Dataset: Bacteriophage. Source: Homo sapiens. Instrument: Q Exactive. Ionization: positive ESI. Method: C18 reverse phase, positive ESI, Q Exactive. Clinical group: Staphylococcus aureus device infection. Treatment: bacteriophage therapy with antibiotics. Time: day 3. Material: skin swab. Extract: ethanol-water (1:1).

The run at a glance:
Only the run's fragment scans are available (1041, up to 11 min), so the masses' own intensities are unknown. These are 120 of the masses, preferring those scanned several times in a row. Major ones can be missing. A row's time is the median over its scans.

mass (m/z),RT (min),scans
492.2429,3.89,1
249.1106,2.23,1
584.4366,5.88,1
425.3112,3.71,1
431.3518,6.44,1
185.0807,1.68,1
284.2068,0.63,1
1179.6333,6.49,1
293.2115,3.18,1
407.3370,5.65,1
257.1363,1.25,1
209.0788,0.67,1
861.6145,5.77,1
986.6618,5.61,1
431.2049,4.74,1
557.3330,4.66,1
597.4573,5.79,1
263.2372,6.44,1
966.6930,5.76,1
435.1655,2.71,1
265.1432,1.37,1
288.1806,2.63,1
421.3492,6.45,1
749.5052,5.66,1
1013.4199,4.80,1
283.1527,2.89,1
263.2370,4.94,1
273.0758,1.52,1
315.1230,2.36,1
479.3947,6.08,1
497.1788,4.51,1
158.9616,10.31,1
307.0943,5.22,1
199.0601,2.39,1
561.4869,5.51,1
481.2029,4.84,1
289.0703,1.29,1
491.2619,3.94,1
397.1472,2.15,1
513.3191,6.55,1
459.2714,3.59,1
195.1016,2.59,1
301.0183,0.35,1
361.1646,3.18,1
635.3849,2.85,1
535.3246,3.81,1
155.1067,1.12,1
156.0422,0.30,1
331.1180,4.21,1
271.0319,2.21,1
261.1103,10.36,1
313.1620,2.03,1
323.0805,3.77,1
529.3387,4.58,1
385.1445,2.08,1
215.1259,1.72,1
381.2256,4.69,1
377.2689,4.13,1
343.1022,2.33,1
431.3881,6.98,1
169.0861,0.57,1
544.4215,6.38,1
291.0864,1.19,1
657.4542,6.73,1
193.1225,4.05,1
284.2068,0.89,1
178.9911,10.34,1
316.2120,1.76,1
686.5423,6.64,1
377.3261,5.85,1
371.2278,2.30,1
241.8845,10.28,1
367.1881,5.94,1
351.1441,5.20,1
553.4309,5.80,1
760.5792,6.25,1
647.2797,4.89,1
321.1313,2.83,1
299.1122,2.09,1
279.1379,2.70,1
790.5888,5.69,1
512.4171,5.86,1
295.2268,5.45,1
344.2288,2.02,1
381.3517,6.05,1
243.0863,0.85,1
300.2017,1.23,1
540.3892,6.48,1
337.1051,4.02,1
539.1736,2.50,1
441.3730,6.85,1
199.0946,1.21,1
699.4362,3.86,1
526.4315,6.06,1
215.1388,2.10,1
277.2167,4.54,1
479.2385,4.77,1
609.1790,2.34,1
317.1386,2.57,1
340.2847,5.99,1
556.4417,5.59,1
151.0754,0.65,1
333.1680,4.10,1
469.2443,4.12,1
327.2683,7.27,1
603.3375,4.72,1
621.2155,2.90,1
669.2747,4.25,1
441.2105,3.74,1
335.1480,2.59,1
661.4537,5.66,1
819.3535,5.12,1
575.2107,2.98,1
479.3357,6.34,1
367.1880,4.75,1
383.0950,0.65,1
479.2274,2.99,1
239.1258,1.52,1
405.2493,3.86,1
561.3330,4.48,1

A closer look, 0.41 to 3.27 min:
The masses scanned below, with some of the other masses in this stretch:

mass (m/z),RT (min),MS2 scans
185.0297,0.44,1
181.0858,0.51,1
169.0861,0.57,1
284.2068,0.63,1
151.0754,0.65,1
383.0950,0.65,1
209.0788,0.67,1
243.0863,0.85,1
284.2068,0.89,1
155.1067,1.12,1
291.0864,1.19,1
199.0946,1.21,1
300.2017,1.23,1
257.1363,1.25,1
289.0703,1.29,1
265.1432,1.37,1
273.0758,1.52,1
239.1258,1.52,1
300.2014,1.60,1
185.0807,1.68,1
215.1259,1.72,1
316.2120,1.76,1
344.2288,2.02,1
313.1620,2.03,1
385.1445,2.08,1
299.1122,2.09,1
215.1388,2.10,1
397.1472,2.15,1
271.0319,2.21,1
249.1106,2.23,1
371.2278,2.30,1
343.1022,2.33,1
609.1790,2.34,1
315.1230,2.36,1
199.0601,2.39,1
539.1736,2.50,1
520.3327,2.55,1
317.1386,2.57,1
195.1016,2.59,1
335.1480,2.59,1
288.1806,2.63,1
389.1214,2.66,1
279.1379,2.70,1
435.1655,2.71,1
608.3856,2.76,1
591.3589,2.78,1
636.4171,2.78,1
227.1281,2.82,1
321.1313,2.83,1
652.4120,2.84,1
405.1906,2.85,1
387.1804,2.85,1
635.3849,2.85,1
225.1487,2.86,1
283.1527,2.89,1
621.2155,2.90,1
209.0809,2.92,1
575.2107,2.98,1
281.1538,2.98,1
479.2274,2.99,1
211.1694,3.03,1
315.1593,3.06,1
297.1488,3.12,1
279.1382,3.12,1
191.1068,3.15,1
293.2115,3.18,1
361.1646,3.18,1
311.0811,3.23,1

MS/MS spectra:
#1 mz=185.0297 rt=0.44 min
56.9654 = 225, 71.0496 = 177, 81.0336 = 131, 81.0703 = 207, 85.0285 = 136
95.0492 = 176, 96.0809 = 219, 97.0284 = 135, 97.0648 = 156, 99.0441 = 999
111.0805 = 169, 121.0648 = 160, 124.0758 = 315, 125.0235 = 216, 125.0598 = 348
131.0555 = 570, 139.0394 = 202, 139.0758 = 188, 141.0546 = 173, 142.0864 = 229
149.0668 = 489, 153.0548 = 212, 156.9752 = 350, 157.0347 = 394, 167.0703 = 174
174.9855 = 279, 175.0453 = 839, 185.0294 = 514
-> Neutral losses: CO to 157.0347.

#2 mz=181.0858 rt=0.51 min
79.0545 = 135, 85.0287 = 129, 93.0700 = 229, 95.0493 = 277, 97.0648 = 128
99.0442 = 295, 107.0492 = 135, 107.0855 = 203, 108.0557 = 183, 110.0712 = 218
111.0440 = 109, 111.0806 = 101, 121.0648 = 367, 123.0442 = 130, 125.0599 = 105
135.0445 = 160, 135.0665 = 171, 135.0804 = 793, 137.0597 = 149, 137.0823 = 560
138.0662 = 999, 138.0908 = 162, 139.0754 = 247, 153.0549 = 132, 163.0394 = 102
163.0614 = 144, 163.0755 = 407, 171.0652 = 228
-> C10H13O3+; most likely C10H12O3 as [M+H]+. No structure assigned.
Candidates for C10H12O3 [M+H]+, with the chance of each: Coniferyl alcohol, COc1cc(C=CCO)ccc1O: 5%; none of these: 95%
Fragment ions: 79.0545 C6H7+ (C4H6O3 lost); 85.0287 C4H5O2+ (C6H8O lost); 93.0700 C7H9+ (C3H4O3 lost); 95.0493 C6H7O+ (C4H6O2 lost); 97.0648 C6H9O+ (C4H4O2 lost); 99.0442 C5H7O2+ (C5H6O lost); 107.0492 C7H7O+ (C3H6O2 lost); 107.0855 C8H11+ (C2H2O3 lost); 111.0440 C6H7O2+ (C4H6O lost); 111.0806 C7H11O+ (C3H2O2 lost); 121.0648 C8H9O+ (C2H4O2 lost); 123.0442 C7H7O2+ (C3H6O lost); 125.0599 C7H9O2+ (C3H4O lost); 135.0445 C8H7O2+ (C2H6O lost); 135.0804 C9H11O+ (CH2O2 lost); 137.0597 C8H9O2+ (C2H4O lost); 139.0754 C8H11O2+ (C2H2O lost); 153.0549 C8H9O3+ (C2H4 lost); 163.0755 C10H11O2+ (H2O lost)

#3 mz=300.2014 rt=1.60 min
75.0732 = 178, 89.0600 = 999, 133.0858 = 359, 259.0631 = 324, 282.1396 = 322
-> [M+NH4]+ of C12H26O7; a weak lead is Hexaethylene glycol, OCCOCCOCCOCCOCCOCCO or something close to it.
Candidates for C12H26O7 [M+NH4]+, with the chance of each: Hexaethylene glycol, OCCOCCOCCOCCOCCOCCO: 48%; none of these: 52%
Fragment ions: 89.0600 C4H9O2+; 133.0858 C6H13O3+

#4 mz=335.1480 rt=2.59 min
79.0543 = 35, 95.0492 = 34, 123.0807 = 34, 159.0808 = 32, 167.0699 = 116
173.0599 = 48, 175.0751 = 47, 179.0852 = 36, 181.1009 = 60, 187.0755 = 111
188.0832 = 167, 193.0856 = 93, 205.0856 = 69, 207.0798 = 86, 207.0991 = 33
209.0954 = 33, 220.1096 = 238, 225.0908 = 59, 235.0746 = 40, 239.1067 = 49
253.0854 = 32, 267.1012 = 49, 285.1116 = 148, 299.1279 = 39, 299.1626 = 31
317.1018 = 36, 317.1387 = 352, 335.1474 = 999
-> Ion formula probably C18H23O6+. Another ion of the same compound would help confirm this.
Fragment ions: 79.0543 C6H7+; 95.0492 C6H7O+; 123.0807 C8H11O+; 159.0808 C11H11O+ (C7H12O5 lost); 167.0699 C9H11O3+ (C9H12O3 lost); 173.0599 C11H9O2+ (C7H14O4 lost); 175.0751 C11H11O2+ (C7H12O4 lost); 179.0852 C14H11+; 181.1009 C14H13+ (C4H10O6 lost); 187.0755 C12H11O2+ (C6H12O4 lost); 188.0832 C12H12O2+•; 193.0856 C11H13O3+ (C7H10O3 lost); 205.0856 C12H13O3+ (C6H10O3 lost); 207.0798 C15H11O+; 209.0954 C15H13O+; 220.1096 C13H16O3+•; 225.0908 C15H13O2+; 239.1067 C16H15O2+; 253.0854 C16H13O3+; 267.1012 C17H15O3+; 285.1116 C17H17O4+; 299.1279 C18H19O4+ (2 H2O lost); 317.1387 C18H21O5+ (H2O lost); 335.1474 C18H23O6+ precursor

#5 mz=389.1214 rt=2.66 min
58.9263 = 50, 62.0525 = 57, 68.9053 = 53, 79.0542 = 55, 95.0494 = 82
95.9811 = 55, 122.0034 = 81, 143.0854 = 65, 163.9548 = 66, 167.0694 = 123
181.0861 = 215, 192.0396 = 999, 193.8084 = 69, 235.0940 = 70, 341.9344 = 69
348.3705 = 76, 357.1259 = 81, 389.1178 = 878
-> Small ions: 143.0854 C11H11+, 95.0494 C6H7O+, 79.0542 C6H7+.

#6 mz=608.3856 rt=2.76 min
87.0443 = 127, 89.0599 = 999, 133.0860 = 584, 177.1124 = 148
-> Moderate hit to HO-PEG13-OH, OCCOCCOCCOCCOCCOCCOCCOCCOCCOCCOCCOCCOCCO; C26H54O14 as [M+NH4]+. The formula is firmer than the structure.
Fragment ions: 87.0443 C4H7O2+; 89.0599 C4H9O2+; 133.0860 C6H13O3+; 177.1124 C8H17O4+

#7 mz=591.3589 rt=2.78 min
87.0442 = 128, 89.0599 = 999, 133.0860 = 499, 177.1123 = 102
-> Elutes with scan 6, and together they fit one molecule, C26H54O14, as [M+NH4]+ there and [M+H]+ here. [M+H]+, C26H54O14, OCCOCCOCCOCCOCCOCCOCCOCCOCCOCCOCCOCCOCCO, HO-PEG13-OH [level 2].
Fragment ions: 87.0442 C4H7O2+; 89.0599 C4H9O2+ from *CCOCCO; 133.0860 C6H13O3+ from *CCOCCOCCO; 177.1123 C8H17O4+ from *CCOCCOCCOCCO

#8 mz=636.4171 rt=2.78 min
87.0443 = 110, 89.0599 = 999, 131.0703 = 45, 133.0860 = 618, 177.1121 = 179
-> C28H62NO14+; most likely C28H58O14 as [M+NH4]+. No structure assigned.
Candidates for C28H58O14 [M+NH4]+, with the chance of each: CCOCCOCCOCCOCCOCCOCCOCCOCCOCCOCCOCCOCCOCCO: 19%; OCCOCCOCCOCCOCCOCCOCCCCOCCOCCOCCOCCOCCOCCO (in silico): 13%; none of these: 68%
Fragment ions: 87.0443 C4H7O2+; 89.0599 C4H9O2+; 131.0703 C6H11O3+; 133.0860 C6H13O3+; 177.1121 C8H17O4+

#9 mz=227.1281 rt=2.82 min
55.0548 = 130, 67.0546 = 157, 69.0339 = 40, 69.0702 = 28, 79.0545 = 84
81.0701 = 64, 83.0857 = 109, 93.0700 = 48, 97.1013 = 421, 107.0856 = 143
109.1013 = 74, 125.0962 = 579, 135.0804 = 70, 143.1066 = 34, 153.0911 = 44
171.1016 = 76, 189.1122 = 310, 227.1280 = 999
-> The ion is C12H19O4+. Possibly formed in the source.
Fragment ions: 55.0548 C4H7+ (C8H12O4 lost); 67.0546 C5H7+ (C7H12O4 lost); 69.0339 C4H5O+ (C8H14O3 lost); 69.0702 C5H9+ (C7H10O4 lost); 79.0545 C6H7+ (C6H12O4 lost); 81.0701 C6H9+ (C6H10O4 lost); 83.0857 C6H11+ (C6H8O4 lost); 93.0700 C7H9+ (C5H10O4 lost); 97.1013 C7H13+ (C5H6O4 lost); 107.0856 C8H11+ (C4H8O4 lost); 109.1013 C8H13+ (C4H6O4 lost); 125.0962 C8H13O+ (C4H6O3 lost); 135.0804 C9H11O+ (C3H8O3 lost); 143.1066 C8H15O2+ (C4H4O2 lost); 153.0911 C9H13O2+ (C3H6O2 lost); 171.1016 C9H15O3+ (C3H4O lost); 189.1122 C9H17O4+ (C3H2 lost); 227.1280 C12H19O4+ precursor

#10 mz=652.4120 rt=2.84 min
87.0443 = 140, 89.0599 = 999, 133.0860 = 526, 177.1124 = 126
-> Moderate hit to HO-PEG14-OH, OCCOCCOCCOCCOCCOCCOCCOCCOCCOCCOCCOCCOCCOCCO; C28H58O15 as [M+NH4]+. The formula is firmer than the structure.
Fragment ions: 87.0443 C4H7O2+; 89.0599 C4H9O2+; 133.0860 C6H13O3+; 177.1124 C8H17O4+

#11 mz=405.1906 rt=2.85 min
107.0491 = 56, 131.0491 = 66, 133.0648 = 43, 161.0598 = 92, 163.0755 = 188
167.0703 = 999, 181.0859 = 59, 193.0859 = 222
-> The ion is C22H29O7+.
Fragment ions: 107.0491 C7H7O+; 131.0491 C9H7O+; 133.0648 C9H9O+; 161.0598 C10H9O2+; 163.0755 C10H11O2+; 167.0703 C9H11O3+; 181.0859 C10H13O3+; 193.0859 C11H13O3+

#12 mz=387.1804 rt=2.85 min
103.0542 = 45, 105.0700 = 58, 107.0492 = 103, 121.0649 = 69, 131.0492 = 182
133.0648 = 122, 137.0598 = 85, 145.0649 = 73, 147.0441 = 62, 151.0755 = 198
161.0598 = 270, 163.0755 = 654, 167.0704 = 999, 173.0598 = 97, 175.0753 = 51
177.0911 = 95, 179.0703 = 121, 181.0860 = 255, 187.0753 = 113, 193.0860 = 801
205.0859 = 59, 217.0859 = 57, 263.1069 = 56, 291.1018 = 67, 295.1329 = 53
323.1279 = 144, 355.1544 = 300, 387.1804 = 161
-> The ion is C22H27O6+.
Fragment ions: 103.0542 C8H7+; 105.0700 C8H9+; 107.0492 C7H7O+; 121.0649 C8H9O+; 131.0492 C9H7O+; 133.0648 C9H9O+; 137.0598 C8H9O2+; 145.0649 C10H9O+; 147.0441 C9H7O2+; 151.0755 C9H11O2+; 161.0598 C10H9O2+; 163.0755 C10H11O2+; 167.0704 C9H11O3+; 173.0598 C11H9O2+; 175.0753 C11H11O2+; 177.0911 C11H13O2+; 179.0703 C10H11O3+; 181.0860 C10H13O3+; 187.0753 C12H11O2+; 193.0860 C11H13O3+ (C11H14O3 lost); 205.0859 C12H13O3+ (C10H14O3 lost); 217.0859 C13H13O3+ (C9H14O3 lost); 291.1018 C19H15O3+; 295.1329 C19H19O3+ (C3H8O3 lost); 323.1279 C20H19O4+; 355.1544 C21H23O5+ (CH4O lost); 387.1804 C22H27O6+ precursor

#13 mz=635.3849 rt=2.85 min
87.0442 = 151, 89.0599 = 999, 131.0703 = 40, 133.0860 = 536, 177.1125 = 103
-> Appears at about the same time as scan 10, and together they fit one molecule, C28H58O15, as [M+NH4]+ there and [M+H]+ here. [M+H]+ of C28H58O15, probably HO-PEG14-OH, OCCOCCOCCOCCOCCOCCOCCOCCOCCOCCOCCOCCOCCOCCO. Class: Organooxygen compounds.
Candidates for C28H58O15 [M+H]+, with the chance of each: HO-PEG14-OH, OCCOCCOCCOCCOCCOCCOCCOCCOCCOCCOCCOCCOCCOCCO: 82%; none of these: 18%
Fragment ions: 87.0442 C4H7O2+; 89.0599 C4H9O2+ from *CCOCCO; 131.0703 C6H11O3+; 133.0860 C6H13O3+ from *CCOCCOCCO; 177.1125 C8H17O4+ from *CCOCCOCCOCCO

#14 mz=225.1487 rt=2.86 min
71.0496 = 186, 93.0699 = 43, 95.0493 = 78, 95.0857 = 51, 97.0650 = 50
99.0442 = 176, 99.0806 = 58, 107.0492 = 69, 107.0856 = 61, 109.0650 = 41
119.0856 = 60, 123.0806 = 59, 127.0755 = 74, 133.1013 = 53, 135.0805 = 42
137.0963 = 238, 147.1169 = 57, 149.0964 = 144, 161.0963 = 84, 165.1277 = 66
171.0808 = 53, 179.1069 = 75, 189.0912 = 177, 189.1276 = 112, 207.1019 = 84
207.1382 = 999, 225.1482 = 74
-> C13H21O3+; most likely C13H20O3 as [M+H]+. No structure assigned.
Fragment ions: 71.0496 C4H7O+ (C9H14O2 lost); 93.0699 C7H9+ (C6H12O3 lost); 95.0493 C6H7O+ (C7H14O2 lost); 95.0857 C7H11+ (C6H10O3 lost); 97.0650 C6H9O+ (C7H12O2 lost); 99.0442 C5H7O2+ (C8H14O lost); 99.0806 C6H11O+ (C7H10O2 lost); 107.0492 C7H7O+ (C6H14O2 lost); 107.0856 C8H11+ (C5H10O3 lost); 109.0650 C7H9O+ (C6H12O2 lost); 119.0856 C9H11+ (C4H10O3 lost); 123.0806 C8H11O+ (C5H10O2 lost); 127.0755 C7H11O2+ (C6H10O lost); 133.1013 C10H13+ (C3H8O3 lost); 135.0805 C9H11O+ (C4H10O2 lost); 137.0963 C9H13O+ (C4H8O2 lost); 147.1169 C11H15+ (C2H6O3 lost); 149.0964 C10H13O+ (C3H8O2 lost); 161.0963 C11H13O+; 165.1277 C11H17O+ (C2H4O2 lost); 179.1069 C11H15O2+ (C2H6O lost); 189.1276 C13H17O+ (2 H2O lost); 207.1382 C13H19O2+ (H2O lost); 225.1482 C13H21O3+ precursor

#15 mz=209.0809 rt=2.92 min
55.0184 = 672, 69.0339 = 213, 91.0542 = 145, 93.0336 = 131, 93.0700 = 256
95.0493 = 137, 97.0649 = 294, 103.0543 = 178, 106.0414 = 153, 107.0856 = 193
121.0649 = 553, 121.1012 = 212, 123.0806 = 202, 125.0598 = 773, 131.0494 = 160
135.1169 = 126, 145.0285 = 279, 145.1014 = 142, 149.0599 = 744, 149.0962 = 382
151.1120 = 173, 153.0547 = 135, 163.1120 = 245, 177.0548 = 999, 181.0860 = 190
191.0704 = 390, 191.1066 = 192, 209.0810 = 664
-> The ion is C11H13O4+.
Fragment ions: 55.0184 C3H3O+ (C8H10O3 lost); 69.0339 C4H5O+ (C7H8O3 lost); 91.0542 C7H7+ (C4H6O4 lost); 93.0336 C6H5O+ (C5H8O3 lost); 93.0700 C7H9+ (C4H4O4 lost); 95.0493 C6H7O+ (C5H6O3 lost); 97.0649 C6H9O+ (C5H4O3 lost); 103.0543 C8H7+ (C3H6O4 lost); 106.0414 C7H6O+•; 107.0856 C8H11+ (C3H2O4 lost); 121.0649 C8H9O+ (C3H4O3 lost); 121.1012 C9H13+ (C2O4 lost); 123.0806 C8H11O+ (C3H2O3 lost); 125.0598 C7H9O2+ (C4H4O2 lost); 131.0494 C9H7O+ (C2H6O3 lost); 145.0285 C9H5O2+; 149.0599 C9H9O2+ (C2H4O2 lost); 153.0547 C8H9O3+ (C3H4O lost); 177.0548 C10H9O3+ (CH4O lost); 181.0860 C10H13O3+ (CO lost); 191.0704 C11H11O3+ (H2O lost); 209.0810 C11H13O4+ precursor

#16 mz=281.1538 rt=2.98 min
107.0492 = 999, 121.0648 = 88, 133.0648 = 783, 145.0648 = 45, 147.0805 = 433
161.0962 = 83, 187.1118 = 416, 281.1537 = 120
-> The ion is C19H21O2+.
Fragment ions: 107.0492 C7H7O+ (C12H14O lost); 121.0648 C8H9O+ (C11H12O lost); 133.0648 C9H9O+ (C10H12O lost); 145.0648 C10H9O+ (C9H12O lost); 147.0805 C10H11O+ (C9H10O lost); 161.0962 C11H13O+ (C8H8O lost); 187.1118 C13H15O+ (C6H6O lost); 281.1537 C19H21O2+ precursor

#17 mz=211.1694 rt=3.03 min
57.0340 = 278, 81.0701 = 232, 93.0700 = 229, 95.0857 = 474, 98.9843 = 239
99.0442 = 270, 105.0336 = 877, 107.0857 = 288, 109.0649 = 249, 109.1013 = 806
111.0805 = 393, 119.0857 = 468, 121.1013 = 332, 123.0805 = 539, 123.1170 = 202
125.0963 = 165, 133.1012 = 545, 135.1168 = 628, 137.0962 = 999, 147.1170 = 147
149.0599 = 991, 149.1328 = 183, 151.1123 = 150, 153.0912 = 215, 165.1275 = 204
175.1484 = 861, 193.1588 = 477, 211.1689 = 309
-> C13H23O2+; most likely C13H22O2 as [M+H]+. No structure assigned.
Fragment ions: 57.0340 C3H5O+ (C10H18O lost); 81.0701 C6H9+ (C7H14O2 lost); 93.0700 C7H9+ (C6H14O2 lost); 95.0857 C7H11+ (C6H12O2 lost); 99.0442 C5H7O2+ (C8H16 lost); 107.0857 C8H11+ (C5H12O2 lost); 109.0649 C7H9O+ (C6H14O lost); 109.1013 C8H13+ (C5H10O2 lost); 111.0805 C7H11O+ (C6H12O lost); 121.1013 C9H13+ (C4H10O2 lost); 123.0805 C8H11O+ (C5H12O lost); 123.1170 C9H15+ (C4H8O2 lost); 125.0963 C8H13O+ (C5H10O lost); 133.1012 C10H13+; 135.1168 C10H15+ (C3H8O2 lost); 137.0962 C9H13O+ (C4H10O lost); 147.1170 C11H15+; 149.1328 C11H17+ (C2H6O2 lost); 151.1123 C10H15O+ (C3H8O lost); 153.0912 C9H13O2+ (C4H10 lost); 165.1275 C11H17O+ (C2H6O lost); 175.1484 C13H19+ (2 H2O lost); 193.1588 C13H21O+ (H2O lost); 211.1689 C13H23O2+ precursor

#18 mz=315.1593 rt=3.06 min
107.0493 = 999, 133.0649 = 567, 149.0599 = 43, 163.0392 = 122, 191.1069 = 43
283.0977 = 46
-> Formula C19H22O4, ion [M+H]+. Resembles Platyphyllonol (O=C(CCc1ccc(O)cc1)CC(O)CCc1ccc(O)cc1) but not peak for peak; possibly an isomer.
Fragment ions: 107.0493 C7H7O+; 133.0649 C9H9O+ (C10H14O3 lost); 149.0599 C9H9O2+ (C10H14O2 lost); 191.1069 C12H15O2+ (C7H8O2 lost)

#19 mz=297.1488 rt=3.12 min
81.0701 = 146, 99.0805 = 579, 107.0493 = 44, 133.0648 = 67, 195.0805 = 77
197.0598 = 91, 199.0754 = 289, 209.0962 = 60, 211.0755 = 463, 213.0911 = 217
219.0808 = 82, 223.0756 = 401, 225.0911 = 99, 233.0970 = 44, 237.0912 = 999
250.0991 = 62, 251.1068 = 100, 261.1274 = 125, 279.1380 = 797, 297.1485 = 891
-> The ion is C19H21O3+.
Fragment ions: 81.0701 C6H9+; 99.0805 C6H11O+ (C13H10O2 lost); 107.0493 C7H7O+ (C12H14O2 lost); 133.0648 C9H9O+ (C10H12O2 lost); 195.0805 C14H11O+ (C5H10O2 lost); 197.0598 C13H9O2+ (C6H12O lost); 199.0754 C13H11O2+ (C6H10O lost); 209.0962 C15H13O+ (C4H8O2 lost); 211.0755 C14H11O2+ (C5H10O lost); 213.0911 C14H13O2+ (C5H8O lost); 219.0808 C16H11O+; 223.0756 C15H11O2+ (C4H10O lost); 225.0911 C15H13O2+ (C4H8O lost); 233.0970 C17H13O+; 237.0912 C16H13O2+ (C3H8O lost); 251.1068 C17H15O2+ (C2H6O lost); 261.1274 C19H17O+ (2 H2O lost); 279.1380 C19H19O2+ (H2O lost); 297.1485 C19H21O3+ precursor

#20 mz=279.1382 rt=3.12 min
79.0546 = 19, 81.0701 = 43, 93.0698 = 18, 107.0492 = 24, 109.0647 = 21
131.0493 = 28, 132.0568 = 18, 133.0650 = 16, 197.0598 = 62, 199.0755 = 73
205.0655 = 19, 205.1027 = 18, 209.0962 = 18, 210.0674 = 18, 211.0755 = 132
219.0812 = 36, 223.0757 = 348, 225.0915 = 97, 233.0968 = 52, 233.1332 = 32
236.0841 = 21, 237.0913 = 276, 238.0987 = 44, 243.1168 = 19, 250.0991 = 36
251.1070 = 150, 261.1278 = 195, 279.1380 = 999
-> The ion is C19H19O2+.
Fragment ions: 79.0546 C6H7+; 81.0701 C6H9+ (C13H10O2 lost); 93.0698 C7H9+ (C12H10O2 lost); 107.0492 C7H7O+ (C12H12O lost); 109.0647 C7H9O+ (C12H10O lost); 131.0493 C9H7O+ (C10H12O lost); 133.0650 C9H9O+ (C10H10O lost); 197.0598 C13H9O2+ (C6H10 lost); 199.0755 C13H11O2+ (C6H8 lost); 205.0655 C15H9O+ (C4H10O lost); 209.0962 C15H13O+ (C4H6O lost); 211.0755 C14H11O2+ (C5H8 lost); 219.0812 C16H11O+ (C3H8O lost); 223.0757 C15H11O2+ (C4H8 lost); 225.0915 C15H13O2+ (C4H6 lost); 233.0968 C17H13O+ (C2H6O lost); 233.1332 C18H17+ (CH2O2 lost); 237.0913 C16H13O2+ (C3H6 lost); 238.0987 C16H14O2+•; 243.1168 C19H15+ (2 H2O lost); 250.0991 C17H14O2+•; 251.1070 C17H15O2+ (C2H4 lost); 261.1278 C19H17O+ (H2O lost); 279.1380 C19H19O2+ precursor

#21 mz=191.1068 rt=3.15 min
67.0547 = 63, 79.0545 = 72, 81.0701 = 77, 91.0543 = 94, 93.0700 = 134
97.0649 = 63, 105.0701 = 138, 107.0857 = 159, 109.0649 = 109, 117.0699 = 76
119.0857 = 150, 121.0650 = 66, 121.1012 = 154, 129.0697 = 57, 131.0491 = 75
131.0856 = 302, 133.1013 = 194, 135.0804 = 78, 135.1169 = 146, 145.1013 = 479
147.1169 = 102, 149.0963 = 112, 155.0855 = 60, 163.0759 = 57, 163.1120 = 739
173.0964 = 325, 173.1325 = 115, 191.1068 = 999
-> The ion is C12H15O2+.
Candidates, with the chance of each: CCC=Cc1oc(O)c2c1CCC=C2 as [M+H]+: 9%; O=C1CC2CCC(=O)C2CC=CCCO1 as [M+H-H2O]+: 5%; O=C(O)CCCCCCC1=CC=CC1=O as [M+H-H2O]+ (in silico): 4%; none of these: 82%
Fragment ions: 67.0547 C5H7+ (C7H8O2 lost); 79.0545 C6H7+ (C6H8O2 lost); 81.0701 C6H9+ (C6H6O2 lost); 91.0543 C7H7+ (C5H8O2 lost); 93.0700 C7H9+ (C5H6O2 lost); 97.0649 C6H9O+ (C6H6O lost); 105.0701 C8H9+ (C4H6O2 lost); 107.0857 C8H11+ (C4H4O2 lost); 109.0649 C7H9O+ (C5H6O lost); 117.0699 C9H9+ (C3H6O2 lost); 119.0857 C9H11+ (C3H4O2 lost); 121.0650 C8H9O+ (C4H6O lost); 121.1012 C9H13+ (C3H2O2 lost); 129.0697 C10H9+ (C2H6O2 lost); 131.0491 C9H7O+ (C3H8O lost); 131.0856 C10H11+ (C2H4O2 lost); 133.1013 C10H13+ (C2H2O2 lost); 135.0804 C9H11O+ (C3H4O lost); 135.1169 C10H15+ (C2O2 lost); 145.1013 C11H13+ (CH2O2 lost); 147.1169 C11H15+ (CO2 lost); 149.0963 C10H13O+ (C2H2O lost); 155.0855 C12H11+ (2 H2O lost); 163.0759 C10H11O2+ (C2H4 lost); 163.1120 C11H15O+ (CO lost); 173.0964 C12H13O+ (H2O lost); 191.1068 C12H15O2+ precursor

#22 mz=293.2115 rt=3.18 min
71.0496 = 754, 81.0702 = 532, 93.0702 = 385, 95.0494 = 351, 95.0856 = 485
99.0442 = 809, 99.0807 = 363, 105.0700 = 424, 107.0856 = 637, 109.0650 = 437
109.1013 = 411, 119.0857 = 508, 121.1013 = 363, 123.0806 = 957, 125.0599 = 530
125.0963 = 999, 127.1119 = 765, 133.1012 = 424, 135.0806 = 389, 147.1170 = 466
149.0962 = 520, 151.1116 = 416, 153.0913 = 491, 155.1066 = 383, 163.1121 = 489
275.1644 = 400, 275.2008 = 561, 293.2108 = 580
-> The ion is C18H29O3+.
Fragment ions: 71.0496 C4H7O+; 81.0702 C6H9+; 93.0702 C7H9+; 95.0494 C6H7O+ (C12H22O2 lost); 95.0856 C7H11+ (C11H18O3 lost); 99.0442 C5H7O2+ (C13H22O lost); 99.0807 C6H11O+ (C12H18O2 lost); 105.0700 C8H9+ (C10H20O3 lost); 107.0856 C8H11+ (C10H18O3 lost); 109.0650 C7H9O+ (C11H20O2 lost); 109.1013 C8H13+ (C10H16O3 lost); 119.0857 C9H11+ (C9H18O3 lost); 121.1013 C9H13+ (C9H16O3 lost); 123.0806 C8H11O+ (C10H18O2 lost); 125.0599 C7H9O2+ (C11H20O lost); 125.0963 C8H13O+ (C10H16O2 lost); 127.1119 C8H15O+ (C10H14O2 lost); 133.1012 C10H13+ (C8H16O3 lost); 135.0806 C9H11O+ (C9H18O2 lost); 147.1170 C11H15+ (C7H14O3 lost); 149.0962 C10H13O+ (C8H16O2 lost); 151.1116 C10H15O+ (C8H14O2 lost); 153.0913 C9H13O2+ (C9H16O lost); 155.1066 C9H15O2+ (C9H14O lost); 163.1121 C11H15O+ (C7H14O2 lost); 275.2008 C18H27O2+ (H2O lost); 293.2108 C18H29O3+ precursor

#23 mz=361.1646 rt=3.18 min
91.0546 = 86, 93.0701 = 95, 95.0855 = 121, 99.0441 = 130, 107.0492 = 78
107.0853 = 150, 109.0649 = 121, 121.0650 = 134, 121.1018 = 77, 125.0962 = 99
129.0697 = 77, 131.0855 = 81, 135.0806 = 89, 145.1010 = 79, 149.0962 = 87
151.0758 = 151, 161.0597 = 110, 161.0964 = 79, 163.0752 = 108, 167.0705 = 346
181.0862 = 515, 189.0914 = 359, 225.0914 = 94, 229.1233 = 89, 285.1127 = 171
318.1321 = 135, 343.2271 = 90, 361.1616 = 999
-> The ion at 181.0862 would be the monomer if this is a proton-bound dimer. Tentative formulas, best first: C20H25O6+, score 0.81. If C20H25O6+: fragments: 285.1127 C17H17O4+, 229.1233 C15H17O2+, 225.0914 C15H13O2+, 189.0914 C12H13O2+, 181.0862 C10H13O3+, 167.0705 C9H11O3+, 163.0752 C10H11O2+, 161.0964 C11H13O+, 161.0597 C10H9O2+, 151.0758 C9H11O2+, 149.0962 C10H13O+, 145.1010 C11H13+, 135.0806 C9H11O+, 131.0855 C10H11+, 129.0697 C10H9+, 125.0962 C8H13O+, 121.1018 C9H13+, 121.0650 C8H9O+, 109.0649 C7H9O+, 107.0853 C8H11+, 107.0492 C7H7O+, 99.0441 C5H7O2+, 95.0855 C7H11+, 93.0701 C7H9+, 91.0546 C7H7+. Neutral losses: C5H8O4 to 229.1233.

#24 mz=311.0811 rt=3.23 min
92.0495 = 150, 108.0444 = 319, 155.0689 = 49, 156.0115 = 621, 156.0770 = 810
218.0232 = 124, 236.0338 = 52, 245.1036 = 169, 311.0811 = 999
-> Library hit: Sulfadimethoxine; C12H14N4O4S; [M+H]+; COc1cc(NS(=O)(=O)c2ccc(N)cc2)nc(OC)n1. No standard was run, so an isomer is possible.
Fragment ions: 92.0495 C6H6N+ from *c1ccc(N)cc1; 108.0444 C6H6NO+; 156.0115 C6H6NO2S+ from *S(=O)(=O)c1ccc(N)cc1; 156.0770 C6H10N3O2+ from *Nc1cc(OC)nc(OC)n1; 218.0232 C6H8N3O4S+ from *S(=O)(=O)Nc1cc(OC)nc(OC)n1; 245.1036 C12H13N4O2+ (H2O2S lost); 311.0811 C12H15N4O4S+ precursor

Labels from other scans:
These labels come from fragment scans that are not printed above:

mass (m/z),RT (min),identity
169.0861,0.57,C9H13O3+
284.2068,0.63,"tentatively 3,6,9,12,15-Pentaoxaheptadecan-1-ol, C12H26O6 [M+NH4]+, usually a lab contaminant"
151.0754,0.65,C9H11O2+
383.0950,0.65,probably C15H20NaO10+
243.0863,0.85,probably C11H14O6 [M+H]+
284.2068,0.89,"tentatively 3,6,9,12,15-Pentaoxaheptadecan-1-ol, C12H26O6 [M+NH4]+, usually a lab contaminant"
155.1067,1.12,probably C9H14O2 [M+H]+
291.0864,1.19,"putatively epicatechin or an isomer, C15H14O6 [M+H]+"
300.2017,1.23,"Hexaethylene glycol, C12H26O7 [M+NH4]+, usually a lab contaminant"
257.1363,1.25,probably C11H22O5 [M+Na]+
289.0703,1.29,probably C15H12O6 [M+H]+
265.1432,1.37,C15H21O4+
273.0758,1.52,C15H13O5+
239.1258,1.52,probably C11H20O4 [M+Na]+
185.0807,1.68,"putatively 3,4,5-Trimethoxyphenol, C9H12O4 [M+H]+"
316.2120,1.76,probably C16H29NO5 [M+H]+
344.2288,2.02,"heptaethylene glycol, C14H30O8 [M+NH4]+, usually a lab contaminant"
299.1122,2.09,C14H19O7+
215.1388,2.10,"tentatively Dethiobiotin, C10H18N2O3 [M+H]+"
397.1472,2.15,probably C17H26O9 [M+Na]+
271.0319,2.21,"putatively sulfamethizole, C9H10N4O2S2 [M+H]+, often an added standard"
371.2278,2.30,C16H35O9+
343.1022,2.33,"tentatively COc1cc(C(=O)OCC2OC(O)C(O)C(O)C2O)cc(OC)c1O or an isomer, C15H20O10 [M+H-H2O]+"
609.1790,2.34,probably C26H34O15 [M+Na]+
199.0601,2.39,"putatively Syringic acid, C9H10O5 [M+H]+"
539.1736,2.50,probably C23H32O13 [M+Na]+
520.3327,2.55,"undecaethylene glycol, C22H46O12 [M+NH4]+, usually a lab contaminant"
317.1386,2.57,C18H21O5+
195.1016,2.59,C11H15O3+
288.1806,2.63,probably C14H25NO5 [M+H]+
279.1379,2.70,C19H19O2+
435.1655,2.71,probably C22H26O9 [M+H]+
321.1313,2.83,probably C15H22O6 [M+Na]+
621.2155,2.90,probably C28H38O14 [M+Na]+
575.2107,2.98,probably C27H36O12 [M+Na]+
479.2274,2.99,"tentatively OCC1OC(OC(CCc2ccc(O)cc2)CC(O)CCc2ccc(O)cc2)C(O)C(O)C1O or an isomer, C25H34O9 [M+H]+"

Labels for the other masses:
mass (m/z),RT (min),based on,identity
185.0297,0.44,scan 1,unassigned
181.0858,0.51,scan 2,probably C10H12O3 [M+H]+
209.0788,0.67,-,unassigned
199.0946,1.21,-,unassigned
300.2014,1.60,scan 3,"tentatively Hexaethylene glycol or an isomer, C12H26O7 [M+NH4]+, usually a lab contaminant"
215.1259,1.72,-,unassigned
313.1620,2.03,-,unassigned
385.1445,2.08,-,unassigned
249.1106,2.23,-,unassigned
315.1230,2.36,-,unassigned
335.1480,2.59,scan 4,tentatively C18H23O6+
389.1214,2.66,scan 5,unassigned
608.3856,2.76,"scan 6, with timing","probably [M+NH4]+ of the molecule that gives 591.3589 (putatively HO-PEG13-OH), usually a lab contaminant"
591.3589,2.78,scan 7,"putatively HO-PEG13-OH, C26H54O14 [M+H]+, usually a lab contaminant"
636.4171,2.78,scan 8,"probably C28H58O14 [M+NH4]+, in a PEG-type series, so probably a contaminant"
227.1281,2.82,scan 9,C12H19O4+
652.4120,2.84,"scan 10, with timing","probably [M+NH4]+ of the molecule that gives 635.3849 (likely HO-PEG14-OH), usually a lab contaminant"
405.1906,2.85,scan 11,C22H29O7+
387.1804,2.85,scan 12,C22H27O6+
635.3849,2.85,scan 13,"likely HO-PEG14-OH, C28H58O15 [M+H]+, usually a lab contaminant"
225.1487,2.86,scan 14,probably C13H20O3 [M+H]+
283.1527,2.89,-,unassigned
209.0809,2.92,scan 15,C11H13O4+
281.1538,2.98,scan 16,C19H21O2+
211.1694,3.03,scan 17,probably C13H22O2 [M+H]+
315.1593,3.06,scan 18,"tentatively Platyphyllonol or an isomer, C19H22O4 [M+H]+"
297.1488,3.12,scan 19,C19H21O3+
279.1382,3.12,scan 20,C19H19O2+
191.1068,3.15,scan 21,C12H15O2+
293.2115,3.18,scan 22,C18H29O3+
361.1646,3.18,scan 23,unassigned
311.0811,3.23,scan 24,"putatively Sulfadimethoxine, C12H14N4O4S [M+H]+, often an added standard"

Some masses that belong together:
- At 2.78 min, 2 masses probably come from one molecule, putatively HO-PEG13-OH (C26H54O14), usually a lab contaminant: 591.3589 [M+H]+ and 608.3856 [M+NH4]+.
- At 2.85 min, 2 masses probably come from one molecule, likely HO-PEG14-OH (C28H58O15), usually a lab contaminant: 635.3849 [M+H]+ and 652.4120 [M+NH4]+.